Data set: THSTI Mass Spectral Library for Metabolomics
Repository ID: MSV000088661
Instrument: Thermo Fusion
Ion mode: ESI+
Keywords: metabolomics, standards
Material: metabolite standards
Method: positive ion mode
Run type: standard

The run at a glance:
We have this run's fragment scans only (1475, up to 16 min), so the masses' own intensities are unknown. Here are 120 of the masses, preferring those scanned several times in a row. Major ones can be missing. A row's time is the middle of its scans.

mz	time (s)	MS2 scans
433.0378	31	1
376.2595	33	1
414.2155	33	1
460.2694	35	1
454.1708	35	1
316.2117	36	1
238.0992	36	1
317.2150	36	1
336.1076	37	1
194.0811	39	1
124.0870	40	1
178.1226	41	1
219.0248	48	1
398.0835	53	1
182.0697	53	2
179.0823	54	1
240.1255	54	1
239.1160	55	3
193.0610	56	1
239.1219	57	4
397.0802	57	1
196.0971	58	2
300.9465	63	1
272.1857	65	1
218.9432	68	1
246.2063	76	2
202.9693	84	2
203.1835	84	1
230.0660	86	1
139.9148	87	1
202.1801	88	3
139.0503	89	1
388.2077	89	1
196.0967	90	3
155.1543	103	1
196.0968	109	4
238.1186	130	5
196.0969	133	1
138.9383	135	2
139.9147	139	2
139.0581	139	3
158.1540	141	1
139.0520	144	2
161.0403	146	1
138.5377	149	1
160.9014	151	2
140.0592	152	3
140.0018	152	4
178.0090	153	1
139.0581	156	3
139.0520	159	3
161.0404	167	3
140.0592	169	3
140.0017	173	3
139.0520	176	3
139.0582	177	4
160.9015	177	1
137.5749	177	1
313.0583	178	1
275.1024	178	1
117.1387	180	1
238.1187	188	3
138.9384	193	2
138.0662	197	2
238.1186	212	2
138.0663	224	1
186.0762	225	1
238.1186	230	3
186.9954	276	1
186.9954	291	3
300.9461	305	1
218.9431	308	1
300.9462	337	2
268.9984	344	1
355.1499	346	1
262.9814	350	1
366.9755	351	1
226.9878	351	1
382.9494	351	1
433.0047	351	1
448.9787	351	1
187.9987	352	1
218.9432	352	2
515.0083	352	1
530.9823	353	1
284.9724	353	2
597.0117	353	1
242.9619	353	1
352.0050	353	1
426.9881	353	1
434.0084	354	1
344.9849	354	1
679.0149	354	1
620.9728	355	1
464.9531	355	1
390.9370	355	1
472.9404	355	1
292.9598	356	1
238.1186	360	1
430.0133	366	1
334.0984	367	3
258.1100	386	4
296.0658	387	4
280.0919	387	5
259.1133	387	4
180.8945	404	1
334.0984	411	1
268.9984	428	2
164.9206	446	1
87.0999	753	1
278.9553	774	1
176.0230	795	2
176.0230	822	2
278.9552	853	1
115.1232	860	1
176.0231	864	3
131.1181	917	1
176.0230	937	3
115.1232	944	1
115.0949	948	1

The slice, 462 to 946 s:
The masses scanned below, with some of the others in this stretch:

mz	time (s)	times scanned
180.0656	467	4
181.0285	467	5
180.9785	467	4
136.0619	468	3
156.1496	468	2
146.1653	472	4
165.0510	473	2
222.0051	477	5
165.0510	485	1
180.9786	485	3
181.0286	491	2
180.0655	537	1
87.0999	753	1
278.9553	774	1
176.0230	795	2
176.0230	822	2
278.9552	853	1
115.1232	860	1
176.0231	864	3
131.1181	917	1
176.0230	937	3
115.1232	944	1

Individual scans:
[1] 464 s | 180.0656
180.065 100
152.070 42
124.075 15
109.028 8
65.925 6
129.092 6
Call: Ion C9H10NO3+, likely [M+H]+ of C9H9NO3; structure open.
Chance of each structure for C9H9NO3 [M+H]+:
7% 5-hydroxy-6-methoxy-1,3-dihydroindol-2-one, COc1cc2c(cc1O)CC(=O)N2
4% 5-hydroxy-3-methyl-3,4-dihydro-1,4-benzoxazin-2-one, CC1Nc2c(O)cccc2OC1=O
89% other
Fragment ions:
m/z 180.065 C9H10NO3+ precursor
m/z 152.070 C8H10NO2+ loss of CO
m/z 124.075 C7H10NO+ loss of C2O2
m/z 109.028 C6H5O2+ loss of C3H5NO

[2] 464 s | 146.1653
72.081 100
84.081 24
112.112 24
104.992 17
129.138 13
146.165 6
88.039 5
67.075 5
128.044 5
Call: spermidine, NCCCCNCCCN; C7H19N3, [M+H]+. No standard was run.
Chance of each structure for C7H19N3 [M+H]+:
95% spermidine, NCCCCNCCCN
5% other
Fragment ions:
m/z 146.165 C7H20N3+ precursor
m/z 129.138 C7H17N2+ loss of NH3
m/z 72.081 C4H10N+ (*CCCCN)

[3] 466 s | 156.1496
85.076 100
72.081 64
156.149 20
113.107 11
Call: Ion C8H18N3+, likely [M+H]+ of C8H17N3; structure open.
Fragment ions:
m/z 156.149 C8H18N3+ precursor
m/z 113.107 C6H13N2+ loss of C2H5N
m/z 85.076 C4H9N2+ loss of C4H9N
m/z 72.081 C4H10N+ loss of C4H8N2

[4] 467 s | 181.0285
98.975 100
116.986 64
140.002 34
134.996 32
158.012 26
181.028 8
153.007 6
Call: Likely calcium adduct ion: CaC6H9N2O2+.

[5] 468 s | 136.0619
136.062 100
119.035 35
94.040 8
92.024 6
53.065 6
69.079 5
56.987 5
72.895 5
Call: Ion formula C5H6N5+; adduct and structure open.
Fragment ions:
m/z 136.062 C5H6N5+ precursor
m/z 119.035 C5H3N4+ loss of NH3
m/z 94.040 C4H4N3+ loss of CH2N2
m/z 92.024 C4H2N3+ loss of CH4N2

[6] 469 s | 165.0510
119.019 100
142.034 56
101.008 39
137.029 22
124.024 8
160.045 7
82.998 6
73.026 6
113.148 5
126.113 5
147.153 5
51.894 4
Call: Likely magnesium adduct ion: MgC6H9N2O2+.

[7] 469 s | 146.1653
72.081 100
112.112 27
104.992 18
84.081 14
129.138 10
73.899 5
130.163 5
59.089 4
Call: spermidine, NCCCCNCCCN; C7H19N3, [M+H]+. No standard was run.
Chance of each structure for C7H19N3 [M+H]+:
95% spermidine, NCCCCNCCCN
5% other
Fragment ions:
m/z 129.138 C7H17N2+ loss of NH3
m/z 72.081 C4H10N+ (*CCCCN)

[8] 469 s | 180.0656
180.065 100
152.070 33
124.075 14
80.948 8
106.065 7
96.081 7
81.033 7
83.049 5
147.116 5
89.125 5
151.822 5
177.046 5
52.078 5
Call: Ion formula C9H10NO3+; adduct and structure open.
Fragment ions:
m/z 180.065 C9H10NO3+ precursor
m/z 152.070 C8H10NO2+ loss of CO
m/z 124.075 C7H10NO+ loss of C2O2
m/z 106.065 C7H8N+ loss of C2H2O3
m/z 96.081 C6H10N+ loss of C3O3
m/z 83.049 C5H7O+ loss of C4H3NO2
m/z 81.033 C5H5O+ loss of C4H5NO2

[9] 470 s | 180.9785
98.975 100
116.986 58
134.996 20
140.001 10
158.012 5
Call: Reads as inorganic or metal-containing ion.

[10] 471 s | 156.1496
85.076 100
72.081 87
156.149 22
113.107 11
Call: Ion C8H18N3+, likely [M+H]+ of C8H17N3; structure open.
Fragment ions:
m/z 156.149 C8H18N3+ precursor
m/z 113.107 C6H13N2+ loss of C2H5N
m/z 85.076 C4H9N2+ loss of C4H9N
m/z 72.081 C4H10N+ loss of C4H8N2

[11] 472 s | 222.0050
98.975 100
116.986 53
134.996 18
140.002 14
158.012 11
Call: Likely calcium adduct ion: CaC6H9NO4Na+.

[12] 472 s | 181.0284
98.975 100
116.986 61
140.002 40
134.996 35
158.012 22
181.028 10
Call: Likely calcium adduct ion: CaC6H9N2O2+.

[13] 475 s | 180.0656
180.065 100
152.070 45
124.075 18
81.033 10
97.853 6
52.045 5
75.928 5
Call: Ion C9H10NO3+, likely [M+H]+ of C9H9NO3; structure open.
Fragment ions:
m/z 180.065 C9H10NO3+ precursor
m/z 152.070 C8H10NO2+ loss of CO
m/z 124.075 C7H10NO+ loss of C2O2
m/z 81.033 C5H5O+ loss of C4H5NO2

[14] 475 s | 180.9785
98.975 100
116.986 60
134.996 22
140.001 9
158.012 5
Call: Reads as inorganic or metal-containing ion.

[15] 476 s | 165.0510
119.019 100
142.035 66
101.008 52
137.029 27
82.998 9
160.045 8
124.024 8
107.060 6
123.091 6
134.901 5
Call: Likely magnesium adduct ion: MgC6H9N2O2+.

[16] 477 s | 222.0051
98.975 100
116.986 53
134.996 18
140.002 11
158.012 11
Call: Likely calcium adduct ion: CaC6H9NO4Na+.

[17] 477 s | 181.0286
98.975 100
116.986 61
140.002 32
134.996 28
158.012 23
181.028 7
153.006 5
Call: Likely calcium adduct ion: CaC6H9N2O2+.

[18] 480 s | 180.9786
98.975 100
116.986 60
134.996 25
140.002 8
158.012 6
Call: Reads as inorganic or metal-containing ion.

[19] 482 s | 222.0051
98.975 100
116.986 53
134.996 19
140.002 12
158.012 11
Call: Likely calcium adduct ion: CaC6H9NO4Na+.

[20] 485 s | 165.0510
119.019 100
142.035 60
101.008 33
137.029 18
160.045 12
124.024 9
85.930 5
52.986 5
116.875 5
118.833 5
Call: Likely magnesium adduct ion: MgC6H9N2O2+.

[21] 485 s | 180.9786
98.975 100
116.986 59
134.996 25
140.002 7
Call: Reads as inorganic or metal-containing ion.

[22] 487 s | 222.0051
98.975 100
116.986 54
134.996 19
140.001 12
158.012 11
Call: Likely calcium adduct ion: CaC6H9NO4Na+.

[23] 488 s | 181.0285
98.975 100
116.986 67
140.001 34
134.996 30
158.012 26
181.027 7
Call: Likely calcium adduct ion: CaC6H9N2O2+.

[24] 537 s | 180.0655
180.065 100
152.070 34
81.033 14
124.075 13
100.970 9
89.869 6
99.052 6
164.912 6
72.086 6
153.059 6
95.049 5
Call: Ion C9H10NO3+, likely [M+H]+ of C9H9NO3; structure open.
Chance of each structure for C9H9NO3 [M+H]+:
14% 7-hydroxy-3-methyl-3,4-dihydro-1,4-benzoxazin-2-one, CC1Nc2ccc(O)cc2OC1=O
9% 5-hydroxy-3-methyl-3,4-dihydro-1,4-benzoxazin-2-one, CC1Nc2c(O)cccc2OC1=O
9% 5-hydroxy-2-methyl-4H-1,4-benzoxazin-3-one, CC1Oc2cccc(O)c2NC1=O
68% other
Fragment ions:
m/z 180.065 C9H10NO3+ precursor
m/z 152.070 C8H10NO2+ loss of CO
m/z 124.075 C7H10NO+ loss of C2O2
m/z 95.049 C6H7O+ loss of C3H3NO2
m/z 81.033 C5H5O+ loss of C4H5NO2

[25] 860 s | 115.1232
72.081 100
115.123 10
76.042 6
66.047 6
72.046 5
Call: Ion C6H15N2+, likely [M+H]+ of C6H14N2; structure open.
Chance of each structure for C6H14N2 [M+H]+:
10% 1-ethylpiperazine, CCN1CCNCC1
90% other
Fragment ions:
m/z 115.123 C6H15N2+ precursor
m/z 72.081 C4H10N+ loss of C2H5N

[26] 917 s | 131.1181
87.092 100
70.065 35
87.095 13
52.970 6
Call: Ion C6H15N2O+, likely [M+H]+ of C6H14N2O; structure open.
Chance of each structure for C6H14N2O [M+H]+:
7% 1-Piperazineethanol, OCCN1CCNCC1
4% 2,3,4-trimethyloxadiazinane, CC1CCON(C)N1C
89% other
Fragment ions:
m/z 87.092 C4H11N2+ loss of C2H4O
m/z 70.065 C4H8N+ loss of C2H7NO

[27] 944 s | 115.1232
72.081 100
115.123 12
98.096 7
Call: Ion formula C6H15N2+; adduct and structure open.
Fragment ions:
m/z 115.123 C6H15N2+ precursor
m/z 98.096 C6H12N+ loss of NH3
m/z 72.081 C4H10N+ loss of C2H5N

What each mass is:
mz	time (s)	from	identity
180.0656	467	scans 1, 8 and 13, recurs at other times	probably C9H9NO3 [M+H]+ (perhaps background, or a peak's tail)
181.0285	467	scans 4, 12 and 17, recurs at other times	probably a calcium adduct ion (perhaps background, or a peak's tail)
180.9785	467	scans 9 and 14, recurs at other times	probably an inorganic or metal-containing ion (perhaps background, or a peak's tail)
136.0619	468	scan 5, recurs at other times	C5H6N5+ (perhaps background, or a peak's tail)
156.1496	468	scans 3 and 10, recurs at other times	probably C8H17N3 [M+H]+ (perhaps background, or a peak's tail)
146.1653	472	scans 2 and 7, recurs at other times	spermidine, C7H19N3 [M+H]+ (perhaps background, or a peak's tail)
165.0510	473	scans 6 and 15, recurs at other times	probably a magnesium adduct ion (perhaps background, or a peak's tail)
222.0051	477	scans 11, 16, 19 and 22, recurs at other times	probably a calcium adduct ion (perhaps background, or a peak's tail)
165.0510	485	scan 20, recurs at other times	probably a magnesium adduct ion (perhaps background, or a peak's tail)
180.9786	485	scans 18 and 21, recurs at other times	probably an inorganic or metal-containing ion (perhaps background, or a peak's tail)
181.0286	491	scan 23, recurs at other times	probably a calcium adduct ion (perhaps background, or a peak's tail)
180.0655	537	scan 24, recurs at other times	probably C9H9NO3 [M+H]+ (perhaps background, or a peak's tail)
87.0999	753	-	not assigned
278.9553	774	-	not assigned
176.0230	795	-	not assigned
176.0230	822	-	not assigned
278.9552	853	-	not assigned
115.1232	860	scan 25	probably C6H14N2 [M+H]+
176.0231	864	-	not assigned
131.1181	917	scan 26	probably C6H14N2O [M+H]+
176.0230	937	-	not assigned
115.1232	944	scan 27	C6H15N2+